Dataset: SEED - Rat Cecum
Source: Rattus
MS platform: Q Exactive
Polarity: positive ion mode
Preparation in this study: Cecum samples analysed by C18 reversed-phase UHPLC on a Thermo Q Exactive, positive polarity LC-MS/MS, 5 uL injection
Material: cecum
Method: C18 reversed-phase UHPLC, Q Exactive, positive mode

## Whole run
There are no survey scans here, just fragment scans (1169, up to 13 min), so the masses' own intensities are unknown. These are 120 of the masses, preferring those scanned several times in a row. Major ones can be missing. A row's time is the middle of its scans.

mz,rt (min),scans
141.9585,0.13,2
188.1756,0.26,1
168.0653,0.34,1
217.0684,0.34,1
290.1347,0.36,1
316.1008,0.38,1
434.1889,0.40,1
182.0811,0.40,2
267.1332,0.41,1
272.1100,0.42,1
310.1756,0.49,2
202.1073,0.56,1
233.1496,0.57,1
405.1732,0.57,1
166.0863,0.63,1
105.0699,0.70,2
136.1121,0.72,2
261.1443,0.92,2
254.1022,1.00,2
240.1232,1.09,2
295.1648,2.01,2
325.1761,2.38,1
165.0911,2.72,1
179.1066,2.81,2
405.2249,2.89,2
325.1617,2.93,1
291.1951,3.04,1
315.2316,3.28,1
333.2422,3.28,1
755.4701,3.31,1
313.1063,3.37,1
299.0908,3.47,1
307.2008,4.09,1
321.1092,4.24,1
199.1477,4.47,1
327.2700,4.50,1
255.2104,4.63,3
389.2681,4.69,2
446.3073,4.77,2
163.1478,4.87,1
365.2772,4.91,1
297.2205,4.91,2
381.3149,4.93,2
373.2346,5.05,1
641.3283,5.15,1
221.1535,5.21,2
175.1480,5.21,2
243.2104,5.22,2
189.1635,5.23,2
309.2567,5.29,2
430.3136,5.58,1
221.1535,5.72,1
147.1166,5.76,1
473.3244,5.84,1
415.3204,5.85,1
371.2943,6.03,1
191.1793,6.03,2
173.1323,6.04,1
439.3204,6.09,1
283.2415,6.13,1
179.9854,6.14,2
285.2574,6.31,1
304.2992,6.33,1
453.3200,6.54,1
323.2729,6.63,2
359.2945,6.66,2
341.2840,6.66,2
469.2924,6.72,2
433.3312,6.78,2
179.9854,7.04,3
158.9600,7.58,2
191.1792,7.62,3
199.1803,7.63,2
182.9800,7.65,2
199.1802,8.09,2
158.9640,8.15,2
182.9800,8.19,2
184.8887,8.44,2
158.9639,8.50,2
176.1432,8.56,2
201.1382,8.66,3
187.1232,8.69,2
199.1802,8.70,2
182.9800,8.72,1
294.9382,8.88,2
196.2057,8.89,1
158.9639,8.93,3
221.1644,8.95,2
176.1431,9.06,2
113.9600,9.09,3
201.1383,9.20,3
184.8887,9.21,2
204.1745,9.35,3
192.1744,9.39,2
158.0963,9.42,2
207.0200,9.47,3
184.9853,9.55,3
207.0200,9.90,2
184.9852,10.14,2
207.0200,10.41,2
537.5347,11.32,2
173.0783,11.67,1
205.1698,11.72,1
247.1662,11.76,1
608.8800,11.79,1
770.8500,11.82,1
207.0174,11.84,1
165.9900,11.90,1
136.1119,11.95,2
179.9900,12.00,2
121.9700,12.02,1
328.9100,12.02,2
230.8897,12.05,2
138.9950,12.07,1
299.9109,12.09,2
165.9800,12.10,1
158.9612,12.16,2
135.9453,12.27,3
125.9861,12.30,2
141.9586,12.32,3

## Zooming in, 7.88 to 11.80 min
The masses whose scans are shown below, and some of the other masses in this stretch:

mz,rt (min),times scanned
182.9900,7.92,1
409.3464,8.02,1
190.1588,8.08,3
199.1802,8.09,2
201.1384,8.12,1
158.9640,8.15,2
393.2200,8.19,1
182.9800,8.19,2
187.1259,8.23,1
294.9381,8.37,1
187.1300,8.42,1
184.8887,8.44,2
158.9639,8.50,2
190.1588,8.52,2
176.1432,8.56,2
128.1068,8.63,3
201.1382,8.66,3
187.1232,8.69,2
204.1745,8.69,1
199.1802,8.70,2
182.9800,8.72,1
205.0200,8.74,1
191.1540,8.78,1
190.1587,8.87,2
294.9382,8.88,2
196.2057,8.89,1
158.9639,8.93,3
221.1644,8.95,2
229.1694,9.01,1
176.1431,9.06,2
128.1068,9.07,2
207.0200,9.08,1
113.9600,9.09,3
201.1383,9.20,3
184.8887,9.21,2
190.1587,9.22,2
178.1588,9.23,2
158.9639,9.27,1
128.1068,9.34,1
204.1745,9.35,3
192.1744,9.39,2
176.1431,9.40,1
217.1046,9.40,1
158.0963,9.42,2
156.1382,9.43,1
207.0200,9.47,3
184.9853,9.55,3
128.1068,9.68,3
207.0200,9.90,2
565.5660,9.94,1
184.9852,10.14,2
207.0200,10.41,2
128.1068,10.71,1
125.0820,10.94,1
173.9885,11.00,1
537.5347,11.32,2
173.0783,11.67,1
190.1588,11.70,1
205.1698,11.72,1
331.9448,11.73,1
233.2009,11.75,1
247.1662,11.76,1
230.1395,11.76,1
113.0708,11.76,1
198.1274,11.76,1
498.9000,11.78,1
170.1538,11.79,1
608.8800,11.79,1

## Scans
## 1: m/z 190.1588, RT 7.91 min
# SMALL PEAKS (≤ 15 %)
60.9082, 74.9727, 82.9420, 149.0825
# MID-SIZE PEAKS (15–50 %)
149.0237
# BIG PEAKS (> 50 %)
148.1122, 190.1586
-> The ion is C13H20N+. Confidence 1.00.
Annotated peaks: 190.1586 precursor; 148.1122 C10H14N+ (C3H6 lost)
Ranked candidates for C13H19N [M+H]+: 3,3-dimethyl-6-propan-2-yl-1,2-dihydroindole, CC(C)c1ccc2c(c1)NCC2(C)C (4%); 2-methyl-8-propan-2-yl-1,2,3,4-tetrahydroquinoline, CC1CCc2cccc(C(C)C)c2N1 (4%); 3,3-dimethyl-7-propan-2-yl-1,2-dihydroindole, CC(C)c1cccc2c1NCC2(C)C (4%); none of these (88%)

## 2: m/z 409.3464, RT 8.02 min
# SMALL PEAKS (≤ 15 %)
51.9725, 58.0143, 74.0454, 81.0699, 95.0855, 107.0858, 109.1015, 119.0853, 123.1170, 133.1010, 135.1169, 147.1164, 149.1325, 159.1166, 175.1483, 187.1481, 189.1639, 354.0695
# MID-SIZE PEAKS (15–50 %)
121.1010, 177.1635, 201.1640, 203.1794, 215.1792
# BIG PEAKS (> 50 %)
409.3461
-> The ion is C29H45O+. Confidence 1.00.
Annotated peaks: 409.3461 precursor; 215.1792 C16H23+; 203.1794 C15H23+; 201.1640 C15H21+; 189.1639 C14H21+; 187.1481 C14H19+; 177.1635 C13H21+; 175.1483 C13H19+; 159.1166 C12H15+; 149.1325 C11H17+; 147.1164 C11H15+; 135.1169 C10H15+; 133.1010 C10H13+; 123.1170 C9H15+; 121.1010 C9H13+; 119.0853 C9H11+; 109.1015 C8H13+; 107.0858 C8H11+; 95.0855 C7H11+; 81.0699 C6H9+

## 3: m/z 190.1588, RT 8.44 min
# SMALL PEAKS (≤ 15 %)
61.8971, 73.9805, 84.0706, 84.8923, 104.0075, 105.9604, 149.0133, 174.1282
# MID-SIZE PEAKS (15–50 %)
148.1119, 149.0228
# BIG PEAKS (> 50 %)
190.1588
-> The ion is C13H20N+. Confidence 1.00.
Annotated peaks: 190.1588 precursor; 174.1282 C12H16N+ (CH4 lost); 148.1119 C10H14N+ (C3H6 lost)
Ranked candidates for C13H19N [M+H]+: 3,3-dimethyl-6-propan-2-yl-1,2-dihydroindole, CC(C)c1ccc2c(c1)NCC2(C)C (4%); 2-methyl-8-propan-2-yl-1,2,3,4-tetrahydroquinoline, CC1CCc2cccc(C(C)C)c2N1 (4%); 3,3-dimethyl-7-propan-2-yl-1,2-dihydroindole, CC(C)c1cccc2c1NCC2(C)C (4%); none of these (88%)

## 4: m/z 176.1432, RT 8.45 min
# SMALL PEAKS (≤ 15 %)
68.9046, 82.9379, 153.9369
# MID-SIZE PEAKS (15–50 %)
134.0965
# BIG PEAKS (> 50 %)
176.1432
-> The ion is C12H18N+. Confidence 0.98.
Annotated peaks: 176.1432 precursor; 134.0965 C9H12N+ (C3H6 lost)

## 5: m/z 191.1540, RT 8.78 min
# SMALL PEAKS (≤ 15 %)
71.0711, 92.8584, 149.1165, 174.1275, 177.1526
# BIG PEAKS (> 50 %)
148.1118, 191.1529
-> Ion C12H19N2+, likely [M+H]+ of C12H18N2; structure open. Confidence 0.96.
Annotated peaks: 191.1529 precursor; 174.1275 C12H16N+ (NH3 lost); 148.1118 C10H14N+ (C2H5N lost)

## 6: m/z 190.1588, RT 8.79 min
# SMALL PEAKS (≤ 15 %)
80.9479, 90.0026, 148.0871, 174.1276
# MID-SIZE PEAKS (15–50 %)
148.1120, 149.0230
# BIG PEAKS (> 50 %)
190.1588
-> The ion is C13H20N+. Confidence 1.00.
Annotated peaks: 190.1588 precursor; 174.1276 C12H16N+ (CH4 lost); 148.1120 C10H14N+ (C3H6 lost)
Ranked candidates for C13H19N [M+H]+: 3,3-dimethyl-6-propan-2-yl-1,2-dihydroindole, CC(C)c1ccc2c(c1)NCC2(C)C (4%); 2-methyl-8-propan-2-yl-1,2,3,4-tetrahydroquinoline, CC1CCc2cccc(C(C)C)c2N1 (4%); 3,3-dimethyl-7-propan-2-yl-1,2-dihydroindole, CC(C)c1cccc2c1NCC2(C)C (4%); none of these (88%)

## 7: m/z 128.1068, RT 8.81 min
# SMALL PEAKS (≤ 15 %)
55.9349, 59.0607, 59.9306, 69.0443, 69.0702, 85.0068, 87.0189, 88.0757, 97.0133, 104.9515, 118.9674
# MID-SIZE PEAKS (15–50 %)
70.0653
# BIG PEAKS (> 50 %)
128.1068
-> The ion is C7H14NO+. Confidence 0.99.
Annotated peaks: 128.1068 precursor; 88.0757 C4H10NO+ (C3H4 lost); 70.0653 C4H8N+ (C3H6O lost); 69.0702 C5H9+ (C2H5NO lost)
Ranked candidates for C7H13NO [M+H]+: 1-acetylpiperidine, CC(=O)N1CCCCC1 (13%); none of these (87%)

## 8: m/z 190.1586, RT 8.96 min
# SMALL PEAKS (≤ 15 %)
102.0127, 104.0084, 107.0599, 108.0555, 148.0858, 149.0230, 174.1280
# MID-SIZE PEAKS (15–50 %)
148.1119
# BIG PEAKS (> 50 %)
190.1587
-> The ion is C13H20N+. Confidence 1.00.
Annotated peaks: 190.1587 precursor; 174.1280 C12H16N+ (CH4 lost); 148.1119 C10H14N+ (C3H6 lost)
Ranked candidates for C13H19N [M+H]+: 3,3-dimethyl-6-propan-2-yl-1,2-dihydroindole, CC(C)c1ccc2c(c1)NCC2(C)C (4%); 2-methyl-8-propan-2-yl-1,2,3,4-tetrahydroquinoline, CC1CCc2cccc(C(C)C)c2N1 (4%); 3,3-dimethyl-7-propan-2-yl-1,2-dihydroindole, CC(C)c1cccc2c1NCC2(C)C (4%); none of these (88%)

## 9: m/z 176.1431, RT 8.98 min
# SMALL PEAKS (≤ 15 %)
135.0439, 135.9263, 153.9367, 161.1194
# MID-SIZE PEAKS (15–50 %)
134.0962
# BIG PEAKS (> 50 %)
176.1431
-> The ion is C12H18N+. Confidence 1.00.
Annotated peaks: 176.1431 precursor; 134.0962 C9H12N+ (C3H6 lost)

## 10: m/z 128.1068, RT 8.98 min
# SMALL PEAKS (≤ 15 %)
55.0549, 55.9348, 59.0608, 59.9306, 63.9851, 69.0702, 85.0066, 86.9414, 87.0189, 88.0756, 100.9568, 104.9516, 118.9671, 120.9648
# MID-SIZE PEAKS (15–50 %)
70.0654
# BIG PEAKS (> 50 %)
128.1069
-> The ion is C7H14NO+. Confidence 0.99.
Annotated peaks: 128.1069 precursor; 88.0756 C4H10NO+ (C3H4 lost); 70.0654 C4H8N+ (C3H6O lost); 69.0702 C5H9+ (C2H5NO lost); 55.0549 C4H7+ (C3H7NO lost)
Ranked candidates for C7H13NO [M+H]+: 1-acetylpiperidine, CC(=O)N1CCCCC1 (13%); none of these (87%)

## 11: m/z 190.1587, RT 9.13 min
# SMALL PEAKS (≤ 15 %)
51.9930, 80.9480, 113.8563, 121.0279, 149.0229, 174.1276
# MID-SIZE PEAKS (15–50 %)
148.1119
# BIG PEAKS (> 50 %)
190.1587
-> The ion is C13H20N+. Confidence 1.00.
Annotated peaks: 190.1587 precursor; 174.1276 C12H16N+ (CH4 lost); 148.1119 C10H14N+ (C3H6 lost)
Ranked candidates for C13H19N [M+H]+: 3,3-dimethyl-6-propan-2-yl-1,2-dihydroindole, CC(C)c1ccc2c(c1)NCC2(C)C (4%); 2-methyl-8-propan-2-yl-1,2,3,4-tetrahydroquinoline, CC1CCc2cccc(C(C)C)c2N1 (4%); 3,3-dimethyl-7-propan-2-yl-1,2-dihydroindole, CC(C)c1cccc2c1NCC2(C)C (4%); none of these (88%)

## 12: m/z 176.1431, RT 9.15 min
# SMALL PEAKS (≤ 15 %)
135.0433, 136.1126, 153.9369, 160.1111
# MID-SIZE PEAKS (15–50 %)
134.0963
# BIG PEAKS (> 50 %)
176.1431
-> The ion is C12H18N+. Confidence 1.00.
Annotated peaks: 176.1431 precursor; 160.1111 C11H14N+ (CH4 lost); 136.1126 C9H14N+ (C3H4 lost); 134.0963 C9H12N+ (C3H6 lost)

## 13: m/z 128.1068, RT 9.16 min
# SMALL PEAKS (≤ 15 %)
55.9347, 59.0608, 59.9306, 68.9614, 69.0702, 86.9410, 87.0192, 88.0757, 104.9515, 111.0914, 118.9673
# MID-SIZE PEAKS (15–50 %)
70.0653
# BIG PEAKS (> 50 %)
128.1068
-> The ion is C7H14NO+. Confidence 0.99.
Annotated peaks: 128.1068 precursor; 88.0757 C4H10NO+ (C3H4 lost); 70.0653 C4H8N+ (C3H6O lost); 69.0702 C5H9+ (C2H5NO lost)
Ranked candidates for C7H13NO [M+H]+: 1-acetylpiperidine, CC(=O)N1CCCCC1 (13%); none of these (87%)

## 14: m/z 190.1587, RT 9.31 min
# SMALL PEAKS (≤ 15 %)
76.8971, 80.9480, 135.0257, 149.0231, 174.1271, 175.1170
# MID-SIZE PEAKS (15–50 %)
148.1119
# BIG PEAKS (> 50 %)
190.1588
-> The ion is C13H20N+. Confidence 1.00.
Annotated peaks: 190.1588 precursor; 174.1271 C12H16N+ (CH4 lost); 148.1119 C10H14N+ (C3H6 lost)
Ranked candidates for C13H19N [M+H]+: 3,3-dimethyl-6-propan-2-yl-1,2-dihydroindole, CC(C)c1ccc2c(c1)NCC2(C)C (4%); 2-methyl-8-propan-2-yl-1,2,3,4-tetrahydroquinoline, CC1CCc2cccc(C(C)C)c2N1 (4%); 3,3-dimethyl-7-propan-2-yl-1,2-dihydroindole, CC(C)c1cccc2c1NCC2(C)C (4%); none of these (88%)

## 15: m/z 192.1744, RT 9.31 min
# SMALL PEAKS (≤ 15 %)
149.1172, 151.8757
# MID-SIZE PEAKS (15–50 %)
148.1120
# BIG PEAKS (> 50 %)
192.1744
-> The ion is C13H22N+. Confidence 0.99.
Annotated peaks: 192.1744 precursor; 148.1120 C10H14N+ (C3H8 lost)

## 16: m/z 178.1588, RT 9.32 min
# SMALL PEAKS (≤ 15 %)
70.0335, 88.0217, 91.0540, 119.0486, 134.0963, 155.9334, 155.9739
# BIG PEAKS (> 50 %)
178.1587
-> The ion is C12H20N+. Confidence 0.99.
Annotated peaks: 178.1587 precursor; 134.0963 C9H12N+ (C3H8 lost); 91.0540 C7H7+ (C5H13N lost)

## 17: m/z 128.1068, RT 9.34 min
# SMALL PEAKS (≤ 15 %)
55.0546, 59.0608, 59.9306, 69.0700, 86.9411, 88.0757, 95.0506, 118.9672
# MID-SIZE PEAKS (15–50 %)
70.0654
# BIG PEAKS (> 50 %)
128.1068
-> The ion is C7H14NO+. Confidence 0.99.
Annotated peaks: 128.1068 precursor; 88.0757 C4H10NO+ (C3H4 lost); 70.0654 C4H8N+ (C3H6O lost); 69.0700 C5H9+ (C2H5NO lost); 55.0546 C4H7+ (C3H7NO lost)
Ranked candidates for C7H13NO [M+H]+: 1-acetylpiperidine, CC(=O)N1CCCCC1 (13%); none of these (87%)

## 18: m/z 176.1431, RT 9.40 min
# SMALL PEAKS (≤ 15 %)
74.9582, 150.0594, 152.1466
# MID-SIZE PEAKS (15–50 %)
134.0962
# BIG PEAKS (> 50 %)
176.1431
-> The ion is C12H18N+. Confidence 0.99.
Annotated peaks: 176.1431 precursor; 134.0962 C9H12N+ (C3H6 lost)

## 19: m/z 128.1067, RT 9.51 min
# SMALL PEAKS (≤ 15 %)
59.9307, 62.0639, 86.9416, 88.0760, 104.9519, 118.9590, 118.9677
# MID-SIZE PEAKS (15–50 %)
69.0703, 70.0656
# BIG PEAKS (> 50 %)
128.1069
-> The ion is C7H14NO+. Confidence 0.99.
Annotated peaks: 128.1069 precursor; 88.0760 C4H10NO+ (C3H4 lost); 70.0656 C4H8N+ (C3H6O lost); 69.0703 C5H9+ (C2H5NO lost)
Ranked candidates for C7H13NO [M+H]+: 1-acetylpiperidine, CC(=O)N1CCCCC1 (13%); none of these (87%)

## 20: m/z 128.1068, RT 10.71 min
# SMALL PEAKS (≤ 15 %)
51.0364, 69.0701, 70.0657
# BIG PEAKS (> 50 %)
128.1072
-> Ion C7H14NO+, likely [M+H]+ of C7H13NO; structure open. Confidence 0.90.
Annotated peaks: 128.1072 precursor; 70.0657 C4H8N+ (C3H6O lost); 69.0701 C5H9+ (C2H5NO lost)
Ranked candidates for C7H13NO [M+H]+: 4-amino-5-methylhex-5-en-2-one, C=C(C)C(N)CC(C)=O (10%); 1-(3,4,5,6-tetrahydro-2H-pyridin-4-ylium-1-yl)ethenolate, C=C(O)N1CCCCC1 (4%); none of these (86%)

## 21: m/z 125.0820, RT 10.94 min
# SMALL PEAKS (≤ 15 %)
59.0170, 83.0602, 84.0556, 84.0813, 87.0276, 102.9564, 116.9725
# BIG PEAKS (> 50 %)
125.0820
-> The ion is C5H9N4+. Confidence 1.00.
Annotated peaks: 125.0820 precursor; 84.0556 C3H6N3+ (C2H3N lost); 83.0602 C4H7N2+ (CH2N2 lost)

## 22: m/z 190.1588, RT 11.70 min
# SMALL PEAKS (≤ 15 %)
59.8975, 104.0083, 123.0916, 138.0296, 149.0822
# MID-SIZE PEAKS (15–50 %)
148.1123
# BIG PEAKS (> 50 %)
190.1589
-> The ion is C13H20N+. Confidence 0.91.
Annotated peaks: 190.1589 precursor; 148.1123 C10H14N+ (C3H6 lost)

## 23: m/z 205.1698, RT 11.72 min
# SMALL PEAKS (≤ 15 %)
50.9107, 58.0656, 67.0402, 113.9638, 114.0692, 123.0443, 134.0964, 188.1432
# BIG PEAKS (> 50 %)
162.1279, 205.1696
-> Ion C13H21N2+, likely [M+H]+ of C13H20N2; structure open. Confidence 0.95.
Annotated peaks: 205.1696 precursor; 188.1432 C13H18N+ (NH3 lost); 162.1279 C11H16N+ (C2H5N lost); 134.0964 C9H12N+ (C4H9N lost); 58.0656 C3H8N+
Ranked candidates for C13H20N2 [M+H]+: 1-(3,5-dimethylphenyl)-1,4-diazepane, Cc1cc(C)cc(N2CCCNCC2)c1 (9%); 1-(2,6-dimethylphenyl)-1,4-diazepane, Cc1cccc(C)c1N1CCCNCC1 (5%); 1-(3,4-dimethylphenyl)-1,4-diazepane, Cc1ccc(N2CCCNCC2)cc1C (5%); none of these (81%)

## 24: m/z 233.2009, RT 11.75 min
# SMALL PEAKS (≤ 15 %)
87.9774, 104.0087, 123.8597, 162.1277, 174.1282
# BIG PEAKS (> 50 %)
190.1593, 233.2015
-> The ion is C15H25N2+. Confidence 0.94.
Annotated peaks: 233.2015 precursor; 190.1593 C13H20N+ (C2H5N lost); 174.1282 C12H16N+ (C3H9N lost); 162.1277 C11H16N+ (C4H9N lost)

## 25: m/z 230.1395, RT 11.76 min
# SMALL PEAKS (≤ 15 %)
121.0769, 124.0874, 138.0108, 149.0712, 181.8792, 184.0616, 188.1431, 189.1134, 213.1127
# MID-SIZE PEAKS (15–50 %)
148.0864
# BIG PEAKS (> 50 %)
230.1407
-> The ion is C12H16N5+. Confidence 1.00. Likely class: Diazines.
Annotated peaks: 230.1407 precursor; 213.1127 C12H13N4+ (NH3 lost); 189.1134 C10H13N4+ (C2H3N lost); 148.0864 C8H10N3+ (C4H6N2 lost); 124.0874 C6H10N3+; 121.0769 C7H9N2+

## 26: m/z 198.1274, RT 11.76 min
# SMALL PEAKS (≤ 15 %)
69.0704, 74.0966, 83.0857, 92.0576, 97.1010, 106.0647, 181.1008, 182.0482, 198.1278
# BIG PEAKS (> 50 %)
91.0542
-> The ion is C14H16N+. Confidence 1.00.
Annotated peaks: 198.1278 precursor; 91.0542 C7H7+

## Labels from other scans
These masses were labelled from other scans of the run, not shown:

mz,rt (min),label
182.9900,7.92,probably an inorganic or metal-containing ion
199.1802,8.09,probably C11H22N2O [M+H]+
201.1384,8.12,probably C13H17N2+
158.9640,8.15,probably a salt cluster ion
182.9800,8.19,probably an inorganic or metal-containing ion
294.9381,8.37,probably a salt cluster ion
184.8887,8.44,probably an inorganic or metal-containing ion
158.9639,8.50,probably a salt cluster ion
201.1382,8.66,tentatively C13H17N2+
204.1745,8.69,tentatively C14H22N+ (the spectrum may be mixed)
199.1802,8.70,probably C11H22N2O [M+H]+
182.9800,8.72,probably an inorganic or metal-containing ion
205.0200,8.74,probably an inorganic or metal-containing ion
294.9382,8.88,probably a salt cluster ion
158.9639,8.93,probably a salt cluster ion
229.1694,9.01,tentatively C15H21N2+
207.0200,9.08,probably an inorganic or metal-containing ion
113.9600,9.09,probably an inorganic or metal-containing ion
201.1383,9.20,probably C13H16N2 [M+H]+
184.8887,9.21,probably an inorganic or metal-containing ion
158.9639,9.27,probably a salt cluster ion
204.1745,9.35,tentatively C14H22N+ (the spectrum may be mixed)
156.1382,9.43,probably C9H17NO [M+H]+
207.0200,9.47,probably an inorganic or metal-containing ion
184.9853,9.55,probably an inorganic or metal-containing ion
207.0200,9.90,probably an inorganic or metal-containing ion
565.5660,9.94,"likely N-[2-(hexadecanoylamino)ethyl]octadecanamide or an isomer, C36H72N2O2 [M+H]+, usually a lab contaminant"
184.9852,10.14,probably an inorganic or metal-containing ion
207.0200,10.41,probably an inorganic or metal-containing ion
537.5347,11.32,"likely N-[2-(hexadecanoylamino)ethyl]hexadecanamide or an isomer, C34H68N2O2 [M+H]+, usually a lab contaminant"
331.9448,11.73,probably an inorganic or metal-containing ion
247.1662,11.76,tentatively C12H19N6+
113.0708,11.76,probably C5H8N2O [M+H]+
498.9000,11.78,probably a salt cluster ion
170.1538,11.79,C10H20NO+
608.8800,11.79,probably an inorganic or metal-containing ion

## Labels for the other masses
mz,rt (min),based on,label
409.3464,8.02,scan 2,C29H45O+
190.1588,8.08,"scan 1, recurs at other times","C13H20N+ (perhaps background, or a peak's tail)"
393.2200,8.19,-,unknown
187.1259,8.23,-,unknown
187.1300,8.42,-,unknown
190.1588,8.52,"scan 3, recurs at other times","C13H20N+ (perhaps background, or a peak's tail)"
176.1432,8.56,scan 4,C12H18N+
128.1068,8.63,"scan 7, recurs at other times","C7H14NO+ (perhaps background, or a peak's tail)"
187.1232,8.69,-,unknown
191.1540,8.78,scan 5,probably C12H18N2 [M+H]+
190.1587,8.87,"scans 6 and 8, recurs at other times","C13H20N+ (perhaps background, or a peak's tail)"
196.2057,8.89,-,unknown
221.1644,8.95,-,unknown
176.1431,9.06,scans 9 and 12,C12H18N+
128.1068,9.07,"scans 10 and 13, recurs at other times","C7H14NO+ (perhaps background, or a peak's tail)"
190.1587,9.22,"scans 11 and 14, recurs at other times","C13H20N+ (perhaps background, or a peak's tail)"
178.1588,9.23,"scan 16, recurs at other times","C12H20N+ (perhaps background, or a peak's tail)"
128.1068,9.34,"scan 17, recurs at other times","C7H14NO+ (perhaps background, or a peak's tail)"
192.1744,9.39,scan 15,C13H22N+
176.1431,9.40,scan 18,C12H18N+
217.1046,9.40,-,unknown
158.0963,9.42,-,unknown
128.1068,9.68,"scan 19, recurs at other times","C7H14NO+ (perhaps background, or a peak's tail)"
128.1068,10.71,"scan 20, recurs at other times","probably C7H13NO [M+H]+ (perhaps background, or a peak's tail)"
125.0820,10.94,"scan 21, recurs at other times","C5H9N4+ (perhaps background, or a peak's tail)"
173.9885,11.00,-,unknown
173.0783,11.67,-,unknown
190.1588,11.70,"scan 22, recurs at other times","C13H20N+ (perhaps background, or a peak's tail)"
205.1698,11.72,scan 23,probably C13H20N2 [M+H]+
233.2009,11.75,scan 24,C15H25N2+
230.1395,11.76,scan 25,C12H16N5+
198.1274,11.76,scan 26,C14H16N+